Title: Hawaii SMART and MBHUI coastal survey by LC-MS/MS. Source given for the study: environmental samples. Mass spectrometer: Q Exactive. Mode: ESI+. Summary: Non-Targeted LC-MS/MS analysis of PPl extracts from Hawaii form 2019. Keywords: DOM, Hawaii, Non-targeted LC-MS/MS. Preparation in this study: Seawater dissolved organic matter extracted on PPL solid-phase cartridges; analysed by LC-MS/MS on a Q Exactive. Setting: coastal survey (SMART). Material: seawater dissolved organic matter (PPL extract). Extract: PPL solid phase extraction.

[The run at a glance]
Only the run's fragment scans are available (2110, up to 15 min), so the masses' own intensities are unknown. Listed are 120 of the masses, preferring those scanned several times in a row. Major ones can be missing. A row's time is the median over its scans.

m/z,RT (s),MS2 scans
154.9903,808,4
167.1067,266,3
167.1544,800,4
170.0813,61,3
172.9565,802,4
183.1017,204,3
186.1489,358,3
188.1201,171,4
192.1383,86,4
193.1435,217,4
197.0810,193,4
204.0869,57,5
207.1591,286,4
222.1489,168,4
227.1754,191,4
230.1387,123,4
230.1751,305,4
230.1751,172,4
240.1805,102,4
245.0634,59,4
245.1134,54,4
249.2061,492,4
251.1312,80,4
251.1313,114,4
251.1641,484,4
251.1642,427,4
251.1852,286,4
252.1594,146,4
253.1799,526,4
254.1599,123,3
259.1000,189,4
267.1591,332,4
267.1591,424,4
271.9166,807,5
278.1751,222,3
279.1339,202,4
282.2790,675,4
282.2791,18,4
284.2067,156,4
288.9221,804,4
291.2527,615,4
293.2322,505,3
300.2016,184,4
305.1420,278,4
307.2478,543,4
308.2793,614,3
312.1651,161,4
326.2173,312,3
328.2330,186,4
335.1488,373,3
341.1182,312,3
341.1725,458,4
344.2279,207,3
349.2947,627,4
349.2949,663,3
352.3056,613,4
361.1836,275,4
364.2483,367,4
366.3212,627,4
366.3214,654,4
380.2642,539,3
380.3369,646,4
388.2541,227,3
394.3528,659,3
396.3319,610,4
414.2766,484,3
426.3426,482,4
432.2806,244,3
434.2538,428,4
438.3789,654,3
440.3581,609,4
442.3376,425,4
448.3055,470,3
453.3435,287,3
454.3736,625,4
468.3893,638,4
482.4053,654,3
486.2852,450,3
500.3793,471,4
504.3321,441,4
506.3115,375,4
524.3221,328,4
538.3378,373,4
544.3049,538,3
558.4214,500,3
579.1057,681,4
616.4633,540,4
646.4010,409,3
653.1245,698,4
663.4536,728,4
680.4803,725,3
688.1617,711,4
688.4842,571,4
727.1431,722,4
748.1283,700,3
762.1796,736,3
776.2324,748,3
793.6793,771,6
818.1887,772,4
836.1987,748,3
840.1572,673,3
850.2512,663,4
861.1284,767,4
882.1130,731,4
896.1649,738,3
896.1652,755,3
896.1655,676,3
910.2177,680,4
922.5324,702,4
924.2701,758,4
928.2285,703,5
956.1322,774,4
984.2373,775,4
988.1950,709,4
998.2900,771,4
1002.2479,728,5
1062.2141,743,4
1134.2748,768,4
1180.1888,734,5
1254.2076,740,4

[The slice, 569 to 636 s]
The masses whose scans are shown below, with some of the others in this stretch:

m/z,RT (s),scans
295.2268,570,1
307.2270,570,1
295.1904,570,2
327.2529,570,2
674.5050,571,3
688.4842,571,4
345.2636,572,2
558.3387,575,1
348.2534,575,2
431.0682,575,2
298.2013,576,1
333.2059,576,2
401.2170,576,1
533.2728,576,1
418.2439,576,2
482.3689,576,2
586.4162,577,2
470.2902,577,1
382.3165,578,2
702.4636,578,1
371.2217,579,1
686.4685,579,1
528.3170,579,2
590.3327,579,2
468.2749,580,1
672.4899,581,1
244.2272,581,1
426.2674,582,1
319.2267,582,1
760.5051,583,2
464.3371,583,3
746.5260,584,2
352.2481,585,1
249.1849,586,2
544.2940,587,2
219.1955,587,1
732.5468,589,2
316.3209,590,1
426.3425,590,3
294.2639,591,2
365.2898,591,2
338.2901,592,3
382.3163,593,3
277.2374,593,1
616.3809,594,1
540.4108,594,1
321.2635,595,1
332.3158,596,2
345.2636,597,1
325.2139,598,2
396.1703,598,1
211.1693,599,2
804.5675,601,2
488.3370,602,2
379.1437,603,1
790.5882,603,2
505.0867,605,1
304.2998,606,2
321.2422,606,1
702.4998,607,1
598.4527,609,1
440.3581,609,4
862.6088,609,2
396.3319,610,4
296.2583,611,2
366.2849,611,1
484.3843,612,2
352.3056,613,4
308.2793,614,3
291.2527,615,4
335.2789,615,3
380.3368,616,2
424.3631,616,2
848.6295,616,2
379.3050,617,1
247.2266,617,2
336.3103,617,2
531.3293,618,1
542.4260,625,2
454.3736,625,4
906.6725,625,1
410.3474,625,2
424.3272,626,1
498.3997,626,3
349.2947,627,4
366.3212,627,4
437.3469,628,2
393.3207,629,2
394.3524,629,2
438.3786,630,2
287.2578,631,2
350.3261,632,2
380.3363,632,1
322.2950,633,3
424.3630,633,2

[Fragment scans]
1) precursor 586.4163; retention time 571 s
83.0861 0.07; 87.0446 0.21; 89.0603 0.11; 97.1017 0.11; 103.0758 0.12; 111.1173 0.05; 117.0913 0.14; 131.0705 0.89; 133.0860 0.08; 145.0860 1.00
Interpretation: Likely formula C28H56O11 ([M+NH4]+, ion C28H60NO11+).
Peaks:
- m/z 145.0860 C7H13O3+
- m/z 133.0860 C6H13O3+
- m/z 131.0705 C6H11O3+
- m/z 117.0913 C6H13O2+
- m/z 111.1173 C8H15+
- m/z 103.0758 C5H11O2+
- m/z 97.1017 C7H13+
- m/z 89.0603 C4H9O2+
- m/z 87.0446 C4H7O2+
- m/z 83.0861 C6H11+

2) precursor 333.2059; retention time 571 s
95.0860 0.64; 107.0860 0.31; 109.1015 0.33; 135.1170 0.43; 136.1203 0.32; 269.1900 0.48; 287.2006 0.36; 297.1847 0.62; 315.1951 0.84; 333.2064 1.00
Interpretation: The ion is C20H29O4+.
Peaks:
- m/z 333.2064 precursor
- m/z 297.1847 C20H25O2+ (loss of 2 H2O)
- m/z 287.2006 C19H27O2+ (loss of CH2O2)
- m/z 269.1900 C19H25O+ (loss of CH2O2 + H2O)
- m/z 135.1170 C10H15+
- m/z 109.1015 C8H13+
- m/z 107.0860 C8H11+
- m/z 95.0860 C7H11+

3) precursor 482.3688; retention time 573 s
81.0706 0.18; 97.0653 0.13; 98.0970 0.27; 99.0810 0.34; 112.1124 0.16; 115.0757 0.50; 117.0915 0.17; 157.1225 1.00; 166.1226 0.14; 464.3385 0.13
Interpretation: Ion formula probably C24H52NO8+.
Peaks:
- m/z 166.1226 C10H16NO+
- m/z 157.1225 C9H17O2+
- m/z 117.0915 C6H13O2+
- m/z 115.0757 C6H11O2+
- m/z 99.0810 C6H11O+
- m/z 97.0653 C6H9O+
- m/z 81.0706 C6H9+

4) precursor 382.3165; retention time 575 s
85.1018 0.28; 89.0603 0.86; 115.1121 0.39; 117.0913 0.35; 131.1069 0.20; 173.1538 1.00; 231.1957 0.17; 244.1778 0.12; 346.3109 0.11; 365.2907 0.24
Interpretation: Likely formula C19H40O6 ([M+NH4]+, ion C19H44NO6+). Class: Organooxygen compounds.
Peaks:
- m/z 365.2907 C19H41O6+ (loss of NH3)
- m/z 173.1538 C10H21O2+
- m/z 131.1069 C7H15O2+
- m/z 117.0913 C6H13O2+
- m/z 115.1121 C7H15O+
- m/z 89.0603 C4H9O2+
- m/z 85.1018 C6H13+

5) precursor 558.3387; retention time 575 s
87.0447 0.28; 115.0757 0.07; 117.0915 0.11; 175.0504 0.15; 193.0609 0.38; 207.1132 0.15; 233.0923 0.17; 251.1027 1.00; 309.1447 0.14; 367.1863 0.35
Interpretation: Ion formula probably C27H48N3O9+.
Peaks:
- m/z 367.1863 C18H27N2O6+
- m/z 309.1447 C15H21N2O5+
- m/z 251.1027 C12H15N2O4+
- m/z 233.0923 C12H13N2O3+
- m/z 207.1132 C11H15N2O2+
- m/z 193.0609 C9H9N2O3+
- m/z 175.0504 C9H7N2O2+
- m/z 117.0915 C6H13O2+
- m/z 115.0757 C6H11O2+
- m/z 87.0447 C4H7O2+

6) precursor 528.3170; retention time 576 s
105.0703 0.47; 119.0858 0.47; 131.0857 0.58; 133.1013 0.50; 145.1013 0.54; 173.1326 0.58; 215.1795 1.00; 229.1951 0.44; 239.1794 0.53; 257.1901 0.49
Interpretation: Ion formula probably C27H46NO9+.
Peaks:
- m/z 257.1901 C18H25O+
- m/z 239.1794 C18H23+
- m/z 229.1951 C17H25+
- m/z 215.1795 C16H23+
- m/z 173.1326 C13H17+
- m/z 145.1013 C11H13+
- m/z 133.1013 C10H13+
- m/z 131.0857 C10H11+
- m/z 119.0858 C9H11+
- m/z 105.0703 C8H9+

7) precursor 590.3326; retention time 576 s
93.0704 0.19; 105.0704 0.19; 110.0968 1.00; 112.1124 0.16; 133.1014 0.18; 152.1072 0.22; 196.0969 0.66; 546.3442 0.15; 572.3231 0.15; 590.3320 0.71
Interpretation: Precursor ion composition C32H48NO9+; no structure assigned.
Peaks:
- m/z 590.3320 precursor
- m/z 572.3231 C32H46NO8+ (loss of H2O)
- m/z 546.3442 C31H48NO7+ (loss of CO2)
- m/z 196.0969 C10H14NO3+
- m/z 152.1072 C9H14NO+
- m/z 133.1014 C10H13+
- m/z 112.1124 C7H14N+
- m/z 110.0968 C7H12N+
- m/z 105.0704 C8H9+
- m/z 93.0704 C7H9+

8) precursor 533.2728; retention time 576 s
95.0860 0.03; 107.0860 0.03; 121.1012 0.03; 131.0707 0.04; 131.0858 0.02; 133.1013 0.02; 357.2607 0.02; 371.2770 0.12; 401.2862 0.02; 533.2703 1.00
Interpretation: Ion formula probably C27H42NaO9+. A better scan would help confirm this.
Peaks:
- m/z 533.2703 precursor
- m/z 133.1013 C10H13+
- m/z 131.0858 C10H11+
- m/z 131.0707 C6H11O3+
- m/z 121.1012 C9H13+
- m/z 107.0860 C8H11+
- m/z 95.0860 C7H11+

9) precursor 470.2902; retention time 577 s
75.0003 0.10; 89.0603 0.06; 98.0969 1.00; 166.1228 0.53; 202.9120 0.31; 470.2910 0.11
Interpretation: Ion formula probably C28H40NO5+.
Peaks:
- m/z 470.2910 precursor
- m/z 166.1228 C10H16NO+
- m/z 98.0969 C6H12N+

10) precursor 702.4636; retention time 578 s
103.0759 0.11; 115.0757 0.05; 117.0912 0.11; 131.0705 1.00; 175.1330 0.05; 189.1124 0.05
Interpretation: Likely formula C33H64O14 ([M+NH4]+, ion C33H68NO14+). Class: Carboxylic acids and derivatives.
Peaks:
- m/z 189.1124 C9H17O4+
- m/z 175.1330 C9H19O3+
- m/z 131.0705 C6H11O3+
- m/z 117.0912 C6H13O2+
- m/z 115.0757 C6H11O2+
- m/z 103.0759 C5H11O2+

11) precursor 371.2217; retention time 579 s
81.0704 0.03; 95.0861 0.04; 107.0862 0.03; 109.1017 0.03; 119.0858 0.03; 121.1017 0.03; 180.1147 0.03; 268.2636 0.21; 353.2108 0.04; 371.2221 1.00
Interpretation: The ion is C23H31O4+.
Peaks:
- m/z 371.2221 precursor
- m/z 353.2108 C23H29O3+ (loss of H2O)
- m/z 180.1147 C11H16O2+•
- m/z 121.1017 C9H13+
- m/z 119.0858 C9H11+
- m/z 109.1017 C8H13+
- m/z 107.0862 C8H11+
- m/z 95.0861 C7H11+
- m/z 81.0704 C6H9+

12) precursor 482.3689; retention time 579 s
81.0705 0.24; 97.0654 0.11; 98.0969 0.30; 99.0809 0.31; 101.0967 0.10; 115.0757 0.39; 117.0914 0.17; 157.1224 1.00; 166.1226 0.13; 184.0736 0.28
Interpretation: Ion formula probably C24H52NO8+.
Peaks:
- m/z 166.1226 C10H16NO+
- m/z 157.1224 C9H17O2+
- m/z 117.0914 C6H13O2+
- m/z 115.0757 C6H11O2+
- m/z 101.0967 C6H13O+
- m/z 99.0809 C6H11O+
- m/z 97.0654 C6H9O+
- m/z 81.0705 C6H9+

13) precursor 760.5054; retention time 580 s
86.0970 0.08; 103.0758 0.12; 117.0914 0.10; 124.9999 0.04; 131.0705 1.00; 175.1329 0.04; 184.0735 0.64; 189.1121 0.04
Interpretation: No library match. Formula: undetermined. Fragments with one fitting formula: 131.0705 C6H11O3+, 117.0914 C6H13O2+, 103.0758 C5H11O2+, 86.0970 C5H12N+.

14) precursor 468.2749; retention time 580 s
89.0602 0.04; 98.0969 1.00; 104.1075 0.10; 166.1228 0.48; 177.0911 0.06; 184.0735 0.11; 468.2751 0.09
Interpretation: Level 4: C28H38NO5+.
Peaks:
- m/z 468.2751 precursor
- m/z 177.0911 C11H13O2+
- m/z 166.1228 C10H16NO+
- m/z 104.1075 C5H14NO+
- m/z 98.0969 C6H12N+

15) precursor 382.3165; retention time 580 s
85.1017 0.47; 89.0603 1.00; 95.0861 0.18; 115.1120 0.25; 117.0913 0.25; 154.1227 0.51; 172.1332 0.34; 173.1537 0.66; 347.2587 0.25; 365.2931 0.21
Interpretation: The ion is C19H44NO6+. Class: Organooxygen compounds. A better scan would help confirm this.
Peaks:
- m/z 173.1537 C10H21O2+
- m/z 172.1332 C9H18NO2+
- m/z 154.1227 C9H16NO+
- m/z 117.0913 C6H13O2+
- m/z 115.1120 C7H15O+
- m/z 95.0861 C7H11+
- m/z 89.0603 C4H9O2+
- m/z 85.1017 C6H13+

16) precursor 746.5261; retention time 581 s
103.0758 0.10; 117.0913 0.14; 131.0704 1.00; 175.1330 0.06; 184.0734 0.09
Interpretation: Likely formula C36H72O14 ([M+NH4]+, ion C36H76NO14+).
Ranked candidates for C36H72O14 [M+NH4]+:
- CC(O)COC(C)COC(C)COC(C)COC(C)COC(C)COC(C)COC(C)COC(C)COC(C)COC(C)COC(C)C(=O)O (in silico): 10%
- CC(O)COC(C)COC(C)COC(C)COC(C)COC(C)COC(C)COC(C)COC(C)COC(C)COC(C)COCCC(=O)O: 5%
- other: 85%
Peaks:
- m/z 175.1330 C9H19O3+
- m/z 131.0704 C6H11O3+
- m/z 117.0913 C6H13O2+
- m/z 103.0758 C5H11O2+

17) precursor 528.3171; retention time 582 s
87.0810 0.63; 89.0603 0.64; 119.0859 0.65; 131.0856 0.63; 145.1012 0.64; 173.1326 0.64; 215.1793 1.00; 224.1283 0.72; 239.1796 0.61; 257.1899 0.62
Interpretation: Ion formula probably C27H46NO9+.
Peaks:
- m/z 257.1899 C18H25O+
- m/z 239.1796 C18H23+
- m/z 224.1283 C12H18NO3+
- m/z 215.1793 C16H23+
- m/z 173.1326 C13H17+
- m/z 145.1012 C11H13+
- m/z 131.0856 C10H11+
- m/z 119.0859 C9H11+
- m/z 89.0603 C4H9O2+
- m/z 87.0810 C5H11O+

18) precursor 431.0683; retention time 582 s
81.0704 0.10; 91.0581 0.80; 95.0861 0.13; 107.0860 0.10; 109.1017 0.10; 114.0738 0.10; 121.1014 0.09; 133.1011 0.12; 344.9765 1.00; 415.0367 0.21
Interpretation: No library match. Formula: undetermined. Fragments with one fitting formula: 133.1011 C10H13+, 121.1014 C9H13+, 109.1017 C8H13+, 107.0860 C8H11+, 95.0861 C7H11+, 81.0704 C6H9+.

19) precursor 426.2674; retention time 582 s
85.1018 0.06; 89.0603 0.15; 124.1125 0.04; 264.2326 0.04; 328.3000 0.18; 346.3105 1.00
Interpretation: Ion formula probably C23H40NO4S+.
Peaks:
- m/z 346.3105 C23H40NO+ (loss of SO3)
- m/z 328.3000 C23H38N+ (loss of H2O4S)
- m/z 264.2326 C17H30NO+
- m/z 124.1125 C8H14N+
- m/z 85.1018 C6H13+

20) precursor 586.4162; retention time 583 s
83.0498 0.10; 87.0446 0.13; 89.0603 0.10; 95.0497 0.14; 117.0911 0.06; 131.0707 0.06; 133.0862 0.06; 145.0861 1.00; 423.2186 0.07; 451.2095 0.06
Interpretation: Likely formula C28H56O11 ([M+NH4]+, ion C28H60NO11+). A better scan would help confirm this.
Peaks:
- m/z 145.0861 C7H13O3+
- m/z 133.0862 C6H13O3+
- m/z 131.0707 C6H11O3+
- m/z 117.0911 C6H13O2+
- m/z 95.0497 C6H7O+
- m/z 89.0603 C4H9O2+
- m/z 87.0446 C4H7O2+
- m/z 83.0498 C5H7O+

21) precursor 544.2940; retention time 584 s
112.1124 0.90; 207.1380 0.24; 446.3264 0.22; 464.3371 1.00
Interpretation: Ion formula probably C27H46NO8S+.
Peaks:
- m/z 464.3371 C27H46NO5+ (loss of SO3)
- m/z 446.3264 C27H44NO4+ (loss of H2O4S)
- m/z 207.1380 C13H19O2+
- m/z 112.1124 C7H14N+

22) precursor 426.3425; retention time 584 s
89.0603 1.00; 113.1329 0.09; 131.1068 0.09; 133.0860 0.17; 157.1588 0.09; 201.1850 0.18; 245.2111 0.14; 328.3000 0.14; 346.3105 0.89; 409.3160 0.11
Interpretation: Likely formula C21H44O7 ([M+NH4]+, ion C21H48NO7+). Class: Organooxygen compounds.
Peaks:
- m/z 409.3160 C21H45O7+ (loss of NH3)
- m/z 201.1850 C12H25O2+
- m/z 157.1588 C10H21O+
- m/z 133.0860 C6H13O3+
- m/z 131.1068 C7H15O2+
- m/z 113.1329 C8H17+
- m/z 89.0603 C4H9O2+

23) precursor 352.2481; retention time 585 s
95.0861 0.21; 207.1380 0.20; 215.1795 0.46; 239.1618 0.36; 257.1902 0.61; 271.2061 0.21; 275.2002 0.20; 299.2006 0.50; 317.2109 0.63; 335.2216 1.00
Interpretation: Ion formula probably C20H34NO4+.
Peaks:
- m/z 335.2216 C20H31O4+ (loss of NH3)
- m/z 317.2109 C20H29O3+ (loss of H2O + NH3)
- m/z 299.2006 C20H27O2+ (loss of 2 H2O + NH3)
- m/z 275.2002 C18H27O2+ (loss of C2H7NO2)
- m/z 271.2061 C19H27O+
- m/z 257.1902 C18H25O+
- m/z 215.1795 C16H23+
- m/z 207.1380 C13H19O2+
- m/z 95.0861 C7H11+

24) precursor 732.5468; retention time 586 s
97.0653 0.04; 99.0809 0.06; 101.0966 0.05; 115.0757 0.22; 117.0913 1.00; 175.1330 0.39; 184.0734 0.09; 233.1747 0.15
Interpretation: Likely PPG (12), CC(O)COC(C)COC(C)COC(C)COC(C)COC(C)COC(C)COC(C)COC(C)COC(C)COC(C)COC(C)CO (C36H74O13, [M+NH4]+). Class: Organooxygen compounds.
Ranked candidates for C36H74O13 [M+NH4]+:
- PPG (12), CC(O)COC(C)COC(C)COC(C)COC(C)COC(C)COC(C)COC(C)COC(C)COC(C)COC(C)COC(C)CO: 89%
- other: 11%
Peaks:
- m/z 233.1747 C12H25O4+
- m/z 175.1330 C9H19O3+
- m/z 117.0913 C6H13O2+
- m/z 115.0757 C6H11O2+
- m/z 101.0966 C6H13O+
- m/z 99.0809 C6H11O+
- m/z 97.0653 C6H9O+

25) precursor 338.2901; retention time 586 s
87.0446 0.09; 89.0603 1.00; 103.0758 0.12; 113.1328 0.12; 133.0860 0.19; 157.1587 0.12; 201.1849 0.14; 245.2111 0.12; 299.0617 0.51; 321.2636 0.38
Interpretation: Likely formula C17H36O5 ([M+NH4]+, ion C17H40NO5+). Class: Organooxygen compounds.
Peaks:
- m/z 321.2636 C17H37O5+ (loss of NH3)
- m/z 245.2111 C14H29O3+
- m/z 157.1587 C10H21O+
- m/z 113.1328 C8H17+
- m/z 103.0758 C5H11O2+
- m/z 87.0446 C4H7O2+

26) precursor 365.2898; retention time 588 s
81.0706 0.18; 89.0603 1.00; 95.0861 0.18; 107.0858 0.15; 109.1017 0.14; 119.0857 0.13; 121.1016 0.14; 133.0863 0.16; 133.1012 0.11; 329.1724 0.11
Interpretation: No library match. Candidate ion formulas, none certain: C19H41O6+, score 0.81. Top candidate: [M+H]+ of C19H40O6. If C19H41O6+: peaks explained: 133.1012 C10H13+, 133.0863 C6H13O3+, 121.1016 C9H13+, 119.0857 C9H11+, 109.1017 C8H13+, 107.0858 C8H11+, 95.0861 C7H11+, 89.0603 C4H9O2+, 81.0706 C6H9+.

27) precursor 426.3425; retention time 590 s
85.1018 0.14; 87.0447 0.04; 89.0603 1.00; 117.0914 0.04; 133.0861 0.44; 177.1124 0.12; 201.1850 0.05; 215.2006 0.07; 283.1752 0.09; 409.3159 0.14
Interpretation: [M+NH4]+ of C21H44O7; best candidate, uncertain: CCCCCCCCCOCCOCCOCCOCCOCCOCCO. Class: Organooxygen compounds.
Ranked candidates for C21H44O7 [M+NH4]+:
- CCCCCCCCCOCCOCCOCCOCCOCCOCCO: 65%
- other: 35%
Peaks:
- m/z 409.3159 C21H45O7+ (loss of NH3)
- m/z 283.1752 C12H27O7+
- m/z 215.2006 C13H27O2+
- m/z 201.1850 C12H25O2+
- m/z 177.1124 C8H17O4+
- m/z 133.0861 C6H13O3+
- m/z 117.0914 C6H13O2+
- m/z 89.0603 C4H9O2+
- m/z 87.0447 C4H7O2+
- m/z 85.1018 C6H13+

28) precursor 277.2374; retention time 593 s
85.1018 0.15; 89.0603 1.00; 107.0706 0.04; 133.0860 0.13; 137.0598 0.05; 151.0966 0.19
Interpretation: Likely 2-[2-(2-nonoxyethoxy)ethoxy]ethanol, CCCCCCCCCOCCOCCOCCO (C15H32O4, [M+H]+). Class: Organooxygen compounds.
Ranked candidates for C15H32O4 [M+H]+:
- 2-[2-(2-nonoxyethoxy)ethoxy]ethanol, CCCCCCCCCOCCOCCOCCO: 71%
- 2-[2-[2-(2-methyloctoxy)ethoxy]ethoxy]ethanol, CCCCCCC(C)COCCOCCOCCO: 3%
- other: 26%
Peaks:
- m/z 151.0966 C6H15O4+ (piece *OCCOCCOCCO)
- m/z 107.0706 C4H11O3+ (piece *OCCOCCO)
- m/z 85.1018 C6H13+ (piece *CCCCCC)

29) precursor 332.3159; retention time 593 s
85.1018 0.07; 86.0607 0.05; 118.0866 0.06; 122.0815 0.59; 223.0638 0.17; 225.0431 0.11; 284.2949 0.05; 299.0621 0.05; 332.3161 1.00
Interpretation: Likely formula C19H41NO3 ([M+H]+, ion C19H42NO3+). A better scan would help confirm this.
Ranked candidates for C19H41NO3 [M+H]+:
- CCCCCCCCCCCCCCC[N+]([O-])(CCO)CCO (in silico): 13%
- other: 87%
Peaks:
- m/z 332.3161 precursor
- m/z 284.2949 C18H38NO+ (loss of CH4O2)
- m/z 122.0815 C4H12NO3+
- m/z 118.0866 C5H12NO2+
- m/z 86.0607 C4H8NO+
- m/z 85.1018 C6H13+

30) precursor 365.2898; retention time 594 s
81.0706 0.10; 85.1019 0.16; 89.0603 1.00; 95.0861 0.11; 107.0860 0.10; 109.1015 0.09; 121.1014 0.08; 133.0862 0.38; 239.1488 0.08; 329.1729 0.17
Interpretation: Likely formula C19H40O6 ([M+H]+, ion C19H41O6+). Class: Organooxygen compounds.
Ranked candidates for C19H40O6 [M+H]+:
- 3,6,9,12,15-Pentaoxatetracosan-1-ol, CCCCCCCCCOCCOCCOCCOCCOCCO: 44%
- CCCCCC(C)CCOCCOCCOCCOCCOCCO: 6%
- CCCCCCC(C)COCCOCCOCCOCCOCCO: 4%
- CC(C)CCCCCCOCCOCCOCCOCCOCCO: 4%
- CCC(C)CCCCCOCCOCCOCCOCCOCCO: 3%
- other: 39%
Peaks:
- m/z 239.1488 C10H23O6+
- m/z 133.0862 C6H13O3+
- m/z 121.1014 C9H13+
- m/z 109.1015 C8H13+
- m/z 107.0860 C8H11+
- m/z 95.0861 C7H11+
- m/z 89.0603 C4H9O2+
- m/z 85.1019 C6H13+
- m/z 81.0706 C6H9+

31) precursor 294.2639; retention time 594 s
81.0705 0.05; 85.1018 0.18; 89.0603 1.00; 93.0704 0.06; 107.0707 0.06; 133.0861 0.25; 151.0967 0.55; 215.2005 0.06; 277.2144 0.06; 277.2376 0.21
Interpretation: Comes out with scan 28, and together they fit one molecule, C15H32O4, as [M+H]+ there and [M+NH4]+ here. That would make the ion C15H36NO4+.
Ranked candidates for C15H32O4 [M+NH4]+:
- 2-[2-(2-nonoxyethoxy)ethoxy]ethanol, CCCCCCCCCOCCOCCOCCO: 45%
- 2-[2-[2-(7-methyloctoxy)ethoxy]ethoxy]ethanol, CC(C)CCCCCCOCCOCCOCCO: 4%
- other: 51%
Peaks:
- m/z 277.2376 C15H33O4+ (loss of NH3)
- m/z 215.2005 C13H27O2+
- m/z 151.0967 C6H15O4+
- m/z 107.0707 C4H11O3+
- m/z 93.0704 C7H9+
- m/z 85.1018 C6H13+
- m/z 81.0705 C6H9+

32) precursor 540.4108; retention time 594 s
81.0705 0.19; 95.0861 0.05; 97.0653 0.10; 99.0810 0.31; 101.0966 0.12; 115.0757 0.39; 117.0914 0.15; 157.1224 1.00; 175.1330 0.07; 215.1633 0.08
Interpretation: Likely formula C27H54O9 ([M+NH4]+, ion C27H58NO9+). Class: Organooxygen compounds.
Ranked candidates for C27H54O9 [M+NH4]+:
- C=CCOCC(C)OCC(C)OCC(C)OCC(C)OCC(C)OCC(C)OCC(C)OCC(C)O (in silico): 20%
- other: 80%
Peaks:
- m/z 175.1330 C9H19O3+
- m/z 157.1224 C9H17O2+
- m/z 117.0914 C6H13O2+
- m/z 115.0757 C6H11O2+
- m/z 101.0966 C6H13O+
- m/z 99.0810 C6H11O+
- m/z 97.0653 C6H9O+
- m/z 95.0861 C7H11+
- m/z 81.0705 C6H9+

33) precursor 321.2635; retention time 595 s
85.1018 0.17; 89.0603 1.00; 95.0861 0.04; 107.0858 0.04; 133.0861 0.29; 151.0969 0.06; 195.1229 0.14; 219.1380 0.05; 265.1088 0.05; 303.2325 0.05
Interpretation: Comes out with scan 25, and the two masses fit one molecule, C17H36O5, as [M+NH4]+ there and [M+H]+ here. [M+H]+ of C17H36O5; a weak lead is 2-[2-[2-(2-nonoxyethoxy)ethoxy]ethoxy]ethanol, CCCCCCCCCOCCOCCOCCOCCO or something close to it. Class: Organooxygen compounds.
Ranked candidates for C17H36O5 [M+H]+:
- 2-[2-[2-(2-nonoxyethoxy)ethoxy]ethoxy]ethanol, CCCCCCCCCOCCOCCOCCOCCO: 20%
- other: 80%
Peaks:
- m/z 195.1229 C8H19O5+
- m/z 151.0969 C6H15O4+
- m/z 107.0858 C8H11+
- m/z 95.0861 C7H11+
- m/z 85.1018 C6H13+

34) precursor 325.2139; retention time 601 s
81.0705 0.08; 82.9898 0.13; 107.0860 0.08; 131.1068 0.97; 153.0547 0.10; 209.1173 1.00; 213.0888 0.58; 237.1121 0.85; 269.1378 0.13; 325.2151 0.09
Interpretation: Ion formula probably C15H34O5P+. A better scan would help confirm this. Some main peaks are unassigned, so the spectrum may be mixed.

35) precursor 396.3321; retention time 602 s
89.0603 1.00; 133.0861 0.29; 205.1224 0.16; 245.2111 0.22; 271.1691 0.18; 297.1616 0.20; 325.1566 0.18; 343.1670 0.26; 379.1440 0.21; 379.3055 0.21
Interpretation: Likely formula C20H42O6 ([M+NH4]+, ion C20H46NO6+).
Ranked candidates for C20H42O6 [M+NH4]+:
- 2-[2-[2-[2-(2-decoxyethoxy)ethoxy]ethoxy]ethoxy]ethanol, CCCCCCCCCCOCCOCCOCCOCCOCCO: 29%
- CC(C)CCCCCCCOCCOCCOCCOCCOCCO: 11%
- CCCCCCCCCCC(O)COCCOCCOCCOCCO: 8%
- other: 52%
Peaks:
- m/z 379.3055 C20H43O6+ (loss of NH3)
- m/z 133.0861 C6H13O3+
- m/z 89.0603 C4H9O2+

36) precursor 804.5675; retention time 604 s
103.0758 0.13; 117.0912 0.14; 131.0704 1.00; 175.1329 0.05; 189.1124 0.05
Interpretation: Likely formula C39H78O15 ([M+NH4]+, ion C39H82NO15+).
Ranked candidates for C39H78O15 [M+NH4]+:
- CC(O)COC(C)COC(C)COC(C)COC(C)COC(C)COC(C)COC(C)COC(C)COC(C)COC(C)COC(C)COC(C)C(=O)O (in silico): 7%
- CC(O)COC(C)COC(C)COC(C)COC(C)COC(C)COC(C)COC(C)COC(C)COC(C)COC(C)COC(C)COCCC(=O)O: 6%
- other: 87%
Peaks:
- m/z 189.1124 C9H17O4+
- m/z 175.1329 C9H19O3+
- m/z 131.0704 C6H11O3+
- m/z 117.0912 C6H13O2+
- m/z 103.0758 C5H11O2+

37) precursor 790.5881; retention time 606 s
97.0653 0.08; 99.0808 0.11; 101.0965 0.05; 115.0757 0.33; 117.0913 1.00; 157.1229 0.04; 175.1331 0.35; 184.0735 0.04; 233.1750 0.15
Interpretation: Likely CC(O)COC(C)COC(C)COC(C)COC(C)COC(C)COC(C)COC(C)COC(C)COC(C)COC(C)COC(C)COC(C)CO (C39H80O14, [M+NH4]+).
Ranked candidates for C39H80O14 [M+NH4]+:
- CC(O)COC(C)COC(C)COC(C)COC(C)COC(C)COC(C)COC(C)COC(C)COC(C)COC(C)COC(C)COC(C)CO: 76%
- other: 24%
Peaks:
- m/z 233.1750 C12H25O4+
- m/z 175.1331 C9H19O3+
- m/z 157.1229 C9H17O2+
- m/z 117.0913 C6H13O2+
- m/z 115.0757 C6H11O2+
- m/z 101.0965 C6H13O+
- m/z 99.0808 C6H11O+
- m/z 97.0653 C6H9O+

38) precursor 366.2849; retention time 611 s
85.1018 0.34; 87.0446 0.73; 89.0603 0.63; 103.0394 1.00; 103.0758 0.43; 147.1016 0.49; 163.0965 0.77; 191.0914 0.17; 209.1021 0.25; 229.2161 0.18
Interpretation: Likely formula C18H36O6 ([M+NH4]+, ion C18H40NO6+). Class: Carboxylic acids and derivatives.
Ranked candidates for C18H36O6 [M+NH4]+:
- 2-[2-[2-(2-decoxyethoxy)ethoxy]ethoxy]acetic acid, CCCCCCCCCCOCCOCCOCCOCC(=O)O: 44%
- other: 56%
Peaks:
- m/z 229.2161 C14H29O2+
- m/z 209.1021 C8H17O6+
- m/z 191.0914 C8H15O5+
- m/z 163.0965 C7H15O4+
- m/z 147.1016 C7H15O3+
- m/z 103.0758 C5H11O2+
- m/z 103.0394 C4H7O3+
- m/z 89.0603 C4H9O2+
- m/z 87.0446 C4H7O2+
- m/z 85.1018 C6H13+

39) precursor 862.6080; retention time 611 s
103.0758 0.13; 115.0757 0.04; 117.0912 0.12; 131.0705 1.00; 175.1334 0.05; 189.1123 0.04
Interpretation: Ion formula probably C42H88NO16+.
Ranked candidates for C42H84O16 [M+NH4]+:
- CC(O)COC(C)COC(C)COC(C)COC(C)COC(C)COC(C)COC(C)COC(C)COC(C)COC(C)COC(C)COC(C)COC(C)C(=O)O (in silico): 8%
- CC(O)COC(C)COC(C)COC(C)COC(C)COC(C)COC(C)COC(C)COC(C)COC(C)COC(C)COC(C)COC(C)COCCC(=O)O: 5%
- other: 87%
Peaks:
- m/z 189.1123 C9H17O4+
- m/z 175.1334 C9H19O3+
- m/z 131.0705 C6H11O3+
- m/z 117.0912 C6H13O2+
- m/z 115.0757 C6H11O2+
- m/z 103.0758 C5H11O2+

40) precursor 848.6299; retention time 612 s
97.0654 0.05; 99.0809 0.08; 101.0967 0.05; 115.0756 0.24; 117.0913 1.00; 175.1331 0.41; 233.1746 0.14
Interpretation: Likely CC(O)COC(C)COC(C)COC(C)COC(C)COC(C)COC(C)COC(C)COC(C)COC(C)COC(C)COC(C)COC(C)COC(C)CO (C42H86O15, [M+NH4]+). Class: Organooxygen compounds.
Ranked candidates for C42H86O15 [M+NH4]+:
- CC(O)COC(C)COC(C)COC(C)COC(C)COC(C)COC(C)COC(C)COC(C)COC(C)COC(C)COC(C)COC(C)COC(C)CO: 78%
- other: 22%
Peaks:
- m/z 233.1746 C12H25O4+
- m/z 175.1331 C9H19O3+
- m/z 117.0913 C6H13O2+
- m/z 115.0756 C6H11O2+
- m/z 101.0967 C6H13O+
- m/z 99.0809 C6H11O+
- m/z 97.0654 C6H9O+

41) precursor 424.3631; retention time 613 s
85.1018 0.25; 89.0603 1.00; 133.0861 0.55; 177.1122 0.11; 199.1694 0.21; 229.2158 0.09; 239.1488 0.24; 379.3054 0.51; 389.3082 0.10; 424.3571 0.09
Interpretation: [M+NH4]+ of C22H46O6; a weak lead is Laureth-5, CCCCCCCCCCCCOCCOCCOCCOCCOCCO or something close to it. Class: Organooxygen compounds.
Peaks:
- m/z 379.3054 C20H43O6+ (loss of C2H7N)
- m/z 239.1488 C10H23O6+
- m/z 229.2158 C14H29O2+
- m/z 199.1694 C12H23O2+
- m/z 85.1018 C6H13+

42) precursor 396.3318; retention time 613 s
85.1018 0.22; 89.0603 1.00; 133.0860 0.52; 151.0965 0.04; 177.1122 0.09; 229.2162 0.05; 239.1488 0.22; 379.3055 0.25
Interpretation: [M+NH4]+ of C20H42O6; a weak lead is 2-[2-[2-[2-(2-decoxyethoxy)ethoxy]ethoxy]ethoxy]ethanol, CCCCCCCCCCOCCOCCOCCOCCOCCO or something close to it. Class: Organooxygen compounds.
Peaks:
- m/z 379.3055 C20H43O6+ (loss of NH3)
- m/z 239.1488 C10H23O6+
- m/z 177.1122 C8H17O4+
- m/z 151.0965 C6H15O4+
- m/z 133.0860 C6H13O3+
- m/z 89.0603 C4H9O2+
- m/z 85.1018 C6H13+

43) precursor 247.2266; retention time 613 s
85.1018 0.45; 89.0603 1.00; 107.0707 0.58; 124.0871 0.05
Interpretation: [M+H]+ of C14H30O3; a weak lead is 2-(2-decoxyethoxy)ethanol, CCCCCCCCCCOCCOCCO or something close to it. Class: Organooxygen compounds.
Peaks:
- m/z 107.0707 C4H11O3+
- m/z 85.1018 C6H13+

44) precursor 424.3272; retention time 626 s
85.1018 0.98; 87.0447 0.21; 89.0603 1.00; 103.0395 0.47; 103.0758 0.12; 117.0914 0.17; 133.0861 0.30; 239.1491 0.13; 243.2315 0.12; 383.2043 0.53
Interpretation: Likely formula C21H42O7 ([M+NH4]+, ion C21H46NO7+).
Ranked candidates for C21H42O7 [M+NH4]+:
- CCCCCCCCCCCOCCOCCOCCOCCOCC(=O)O: 34%
- CCCCCCCCCCCOC(=O)COCCOCCOCCOCCO (in silico): 3%
- other: 63%
Peaks:
- m/z 243.2315 C15H31O2+
- m/z 239.1491 C10H23O6+
- m/z 133.0861 C6H13O3+
- m/z 117.0914 C6H13O2+
- m/z 103.0758 C5H11O2+
- m/z 103.0395 C4H7O3+
- m/z 89.0603 C4H9O2+
- m/z 87.0447 C4H7O2+
- m/z 85.1018 C6H13+

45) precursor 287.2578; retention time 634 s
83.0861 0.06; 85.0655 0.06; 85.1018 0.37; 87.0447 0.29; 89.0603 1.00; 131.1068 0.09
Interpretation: Likely formula C17H34O3 ([M+H]+, ion C17H35O3+).
Ranked candidates for C17H34O3 [M+H]+:
- 1-[2-(2-prop-2-enoxyethoxy)ethoxy]decane, C=CCOCCOCCOCCCCCCCCCC: 44%
- other: 56%
Peaks:
- m/z 131.1068 C7H15O2+
- m/z 87.0447 C4H7O2+
- m/z 85.1018 C6H13+
- m/z 85.0655 C5H9O+
- m/z 83.0861 C6H11+

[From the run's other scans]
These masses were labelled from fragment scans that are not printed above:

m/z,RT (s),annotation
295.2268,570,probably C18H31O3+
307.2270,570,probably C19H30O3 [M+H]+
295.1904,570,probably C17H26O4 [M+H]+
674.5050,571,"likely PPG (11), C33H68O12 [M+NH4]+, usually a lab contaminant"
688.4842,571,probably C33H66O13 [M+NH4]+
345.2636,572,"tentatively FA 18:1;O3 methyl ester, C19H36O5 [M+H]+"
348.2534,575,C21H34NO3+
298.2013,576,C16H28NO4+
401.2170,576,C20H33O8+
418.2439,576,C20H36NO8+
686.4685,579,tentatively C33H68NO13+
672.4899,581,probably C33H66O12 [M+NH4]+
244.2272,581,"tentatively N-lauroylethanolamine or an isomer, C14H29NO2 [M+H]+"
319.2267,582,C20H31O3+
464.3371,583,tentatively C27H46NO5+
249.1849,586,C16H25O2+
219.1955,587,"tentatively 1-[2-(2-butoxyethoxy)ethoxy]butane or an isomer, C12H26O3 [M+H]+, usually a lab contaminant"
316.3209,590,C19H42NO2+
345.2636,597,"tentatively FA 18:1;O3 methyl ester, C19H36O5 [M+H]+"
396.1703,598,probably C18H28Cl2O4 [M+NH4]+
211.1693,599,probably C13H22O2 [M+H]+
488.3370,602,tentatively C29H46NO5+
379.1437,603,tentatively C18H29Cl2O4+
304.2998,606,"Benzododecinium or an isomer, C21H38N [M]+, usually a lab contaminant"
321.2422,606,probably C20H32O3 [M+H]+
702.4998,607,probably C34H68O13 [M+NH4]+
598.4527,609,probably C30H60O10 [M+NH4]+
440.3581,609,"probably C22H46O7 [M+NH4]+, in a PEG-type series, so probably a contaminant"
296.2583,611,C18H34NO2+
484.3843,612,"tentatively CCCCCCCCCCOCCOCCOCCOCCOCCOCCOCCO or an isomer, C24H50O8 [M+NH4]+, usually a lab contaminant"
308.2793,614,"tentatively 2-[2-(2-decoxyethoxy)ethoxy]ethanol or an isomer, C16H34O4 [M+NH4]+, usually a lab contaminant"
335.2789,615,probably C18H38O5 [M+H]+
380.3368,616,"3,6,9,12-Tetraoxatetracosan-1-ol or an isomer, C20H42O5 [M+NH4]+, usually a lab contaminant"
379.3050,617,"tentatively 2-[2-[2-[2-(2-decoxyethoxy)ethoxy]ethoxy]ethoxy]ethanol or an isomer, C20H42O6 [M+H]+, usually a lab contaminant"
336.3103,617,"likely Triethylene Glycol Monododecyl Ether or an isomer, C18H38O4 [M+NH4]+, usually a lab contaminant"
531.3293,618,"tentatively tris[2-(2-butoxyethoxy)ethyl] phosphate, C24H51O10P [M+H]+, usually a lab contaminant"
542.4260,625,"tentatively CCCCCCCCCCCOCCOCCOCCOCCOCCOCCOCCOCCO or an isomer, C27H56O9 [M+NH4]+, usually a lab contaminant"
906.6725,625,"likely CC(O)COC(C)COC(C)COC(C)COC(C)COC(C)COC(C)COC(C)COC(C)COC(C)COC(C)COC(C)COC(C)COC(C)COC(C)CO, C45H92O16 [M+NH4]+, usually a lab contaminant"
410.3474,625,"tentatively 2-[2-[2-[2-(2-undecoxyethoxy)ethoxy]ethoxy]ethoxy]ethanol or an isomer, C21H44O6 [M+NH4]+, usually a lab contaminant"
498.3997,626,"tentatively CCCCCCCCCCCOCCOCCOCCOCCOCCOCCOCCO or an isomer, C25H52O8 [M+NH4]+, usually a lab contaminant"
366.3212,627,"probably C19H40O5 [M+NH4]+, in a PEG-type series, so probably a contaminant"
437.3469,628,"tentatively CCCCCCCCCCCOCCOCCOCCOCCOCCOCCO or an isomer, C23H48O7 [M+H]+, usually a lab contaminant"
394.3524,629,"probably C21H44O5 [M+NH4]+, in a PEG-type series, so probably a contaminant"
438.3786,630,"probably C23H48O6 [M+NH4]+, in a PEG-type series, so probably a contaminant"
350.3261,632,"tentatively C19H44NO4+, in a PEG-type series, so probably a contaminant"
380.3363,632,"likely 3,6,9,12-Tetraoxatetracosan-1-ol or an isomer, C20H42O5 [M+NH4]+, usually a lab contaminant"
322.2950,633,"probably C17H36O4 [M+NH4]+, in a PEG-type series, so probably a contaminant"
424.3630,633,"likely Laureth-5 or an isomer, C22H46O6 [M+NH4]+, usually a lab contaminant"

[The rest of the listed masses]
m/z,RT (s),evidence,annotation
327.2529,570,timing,probably [M+H-H2O]+ of the molecule that gives 345.2636 (tentatively FA 18:1;O3 methyl ester)
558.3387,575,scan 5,tentatively C27H48N3O9+
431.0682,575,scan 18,unknown
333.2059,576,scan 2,C20H29O4+
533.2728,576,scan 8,tentatively C27H42NaO9+
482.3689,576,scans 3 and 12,tentatively C24H52NO8+
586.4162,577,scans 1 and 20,probably C28H56O11 [M+NH4]+
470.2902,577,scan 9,tentatively C28H40NO5+
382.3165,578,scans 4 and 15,probably C19H40O6 [M+NH4]+
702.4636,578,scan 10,probably C33H64O14 [M+NH4]+
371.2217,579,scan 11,C23H31O4+
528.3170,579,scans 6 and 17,tentatively C27H46NO9+
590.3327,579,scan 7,C32H48NO9+
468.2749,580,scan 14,C28H38NO5+
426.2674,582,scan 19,tentatively C23H40NO4S+
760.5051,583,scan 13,unknown
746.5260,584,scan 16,probably C36H72O14 [M+NH4]+
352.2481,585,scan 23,tentatively C20H34NO4+
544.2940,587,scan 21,tentatively C27H46NO8S+
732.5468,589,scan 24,"likely PPG (12), C36H74O13 [M+NH4]+, usually a lab contaminant"
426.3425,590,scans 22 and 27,"tentatively CCCCCCCCCOCCOCCOCCOCCOCCOCCO, C21H44O7 [M+NH4]+, usually a lab contaminant"
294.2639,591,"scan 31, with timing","probably [M+NH4]+ of the molecule that gives 277.2374 (likely 2-[2-(2-nonoxyethoxy)ethoxy]ethanol), usually a lab contaminant"
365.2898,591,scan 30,probably C19H40O6 [M+H]+
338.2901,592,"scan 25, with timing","probably [M+NH4]+ of the molecule that gives 321.2635 (C17H36O5), usually a lab contaminant"
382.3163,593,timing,probably [M+NH4]+ of the molecule that gives 365.2898 (C19H40O6)
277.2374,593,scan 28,"likely 2-[2-(2-nonoxyethoxy)ethoxy]ethanol, C15H32O4 [M+H]+, usually a lab contaminant"
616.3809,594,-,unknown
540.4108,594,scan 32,probably C27H54O9 [M+NH4]+
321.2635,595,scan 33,"tentatively 2-[2-[2-(2-nonoxyethoxy)ethoxy]ethoxy]ethanol or an isomer, C17H36O5 [M+H]+, usually a lab contaminant"
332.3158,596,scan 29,probably C19H41NO3 [M+H]+
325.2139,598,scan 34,tentatively C15H34O5P+ (the spectrum may be mixed)
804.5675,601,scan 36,probably C39H78O15 [M+NH4]+
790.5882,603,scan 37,"likely CC(O)COC(C)COC(C)COC(C)COC(C)COC(C)COC(C)COC(C)COC(C)COC(C)COC(C)COC(C)COC(C)CO, C39H80O14 [M+NH4]+, usually a lab contaminant"
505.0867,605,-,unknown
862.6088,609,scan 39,tentatively C42H88NO16+
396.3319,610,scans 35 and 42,"tentatively 2-[2-[2-[2-(2-decoxyethoxy)ethoxy]ethoxy]ethoxy]ethanol or an isomer, C20H42O6 [M+NH4]+, usually a lab contaminant"
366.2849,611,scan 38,probably C18H36O6 [M+NH4]+
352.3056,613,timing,probably [M+NH4]+ of the molecule that gives 335.2789 (C18H38O5)
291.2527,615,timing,"probably [M+H]+ of the molecule that gives 308.2793 (tentatively 2-[2-(2-decoxyethoxy)ethoxy]ethanol or an isomer), usually a lab contaminant"
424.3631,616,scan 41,"tentatively Laureth-5 or an isomer, C22H46O6 [M+NH4]+, usually a lab contaminant"
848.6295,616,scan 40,"likely CC(O)COC(C)COC(C)COC(C)COC(C)COC(C)COC(C)COC(C)COC(C)COC(C)COC(C)COC(C)COC(C)COC(C)CO, C42H86O15 [M+NH4]+, usually a lab contaminant"
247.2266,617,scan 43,"tentatively 2-(2-decoxyethoxy)ethanol or an isomer, C14H30O3 [M+H]+, usually a lab contaminant"
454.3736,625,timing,"probably [M+NH4]+ of the molecule that gives 437.3469 (tentatively CCCCCCCCCCCOCCOCCOCCOCCOCCOCCO or an isomer), usually a lab contaminant"
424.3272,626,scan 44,probably C21H42O7 [M+NH4]+
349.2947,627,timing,"probably [M+H]+ of the molecule that gives 366.3212 (C19H40O5), in a PEG-type series, so probably a contaminant"
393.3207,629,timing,"probably [M+H]+ of the molecule that gives 410.3474 (C21H44O6), usually a lab contaminant"
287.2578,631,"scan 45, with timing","probably [M+H-H2O]+ of the molecule that gives 322.2950 (C17H36O4), in a PEG-type series, so probably a contaminant"

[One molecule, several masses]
- At 572 s, 2 masses probably come from one molecule, tentatively FA 18:1;O3 methyl ester (C19H36O5): 345.2636 [M+H]+ and 327.2529 [M+H-H2O]+.
- At 591 s, 2 masses probably come from one molecule, C19H40O6: 365.2898 [M+H]+ and 382.3163 [M+NH4]+.
- At 593 s, 2 masses probably come from one molecule, likely 2-[2-(2-nonoxyethoxy)ethoxy]ethanol (C15H32O4), usually a lab contaminant: 277.2374 [M+H]+ and 294.2639 [M+NH4]+.
- At 595 s, 2 masses probably come from one molecule, tentatively 2-[2-[2-(2-nonoxyethoxy)ethoxy]ethoxy]ethanol or an isomer (C17H36O5), usually a lab contaminant: 321.2635 [M+H]+ and 338.2901 [M+NH4]+.
- At 614 s, 2 masses probably come from one molecule, tentatively 2-[2-(2-decoxyethoxy)ethoxy]ethanol or an isomer (C16H34O4), usually a lab contaminant: 308.2793 [M+NH4]+ and 291.2527 [M+H]+.
- At 615 s, 2 masses probably come from one molecule, C18H38O5: 335.2789 [M+H]+ and 352.3056 [M+NH4]+.
- At 625 s, 2 masses probably come from one molecule, tentatively 2-[2-[2-[2-(2-undecoxyethoxy)ethoxy]ethoxy]ethoxy]ethanol or an isomer (C21H44O6), usually a lab contaminant: 410.3474 [M+NH4]+ and 393.3207 [M+H]+.
- At 627 s, 2 masses probably come from one molecule, C19H40O5, in a PEG-type series, so probably a contaminant: 366.3212 [M+NH4]+ and 349.2947 [M+H]+.
- At 628 s, 2 masses probably come from one molecule, tentatively CCCCCCCCCCCOCCOCCOCCOCCOCCOCCO or an isomer (C23H48O7), usually a lab contaminant: 437.3469 [M+H]+ and 454.3736 [M+NH4]+.
- At 633 s, 2 masses probably come from one molecule, C17H36O4, in a PEG-type series, so probably a contaminant: 322.2950 [M+NH4]+ and 287.2578 [M+H-H2O]+.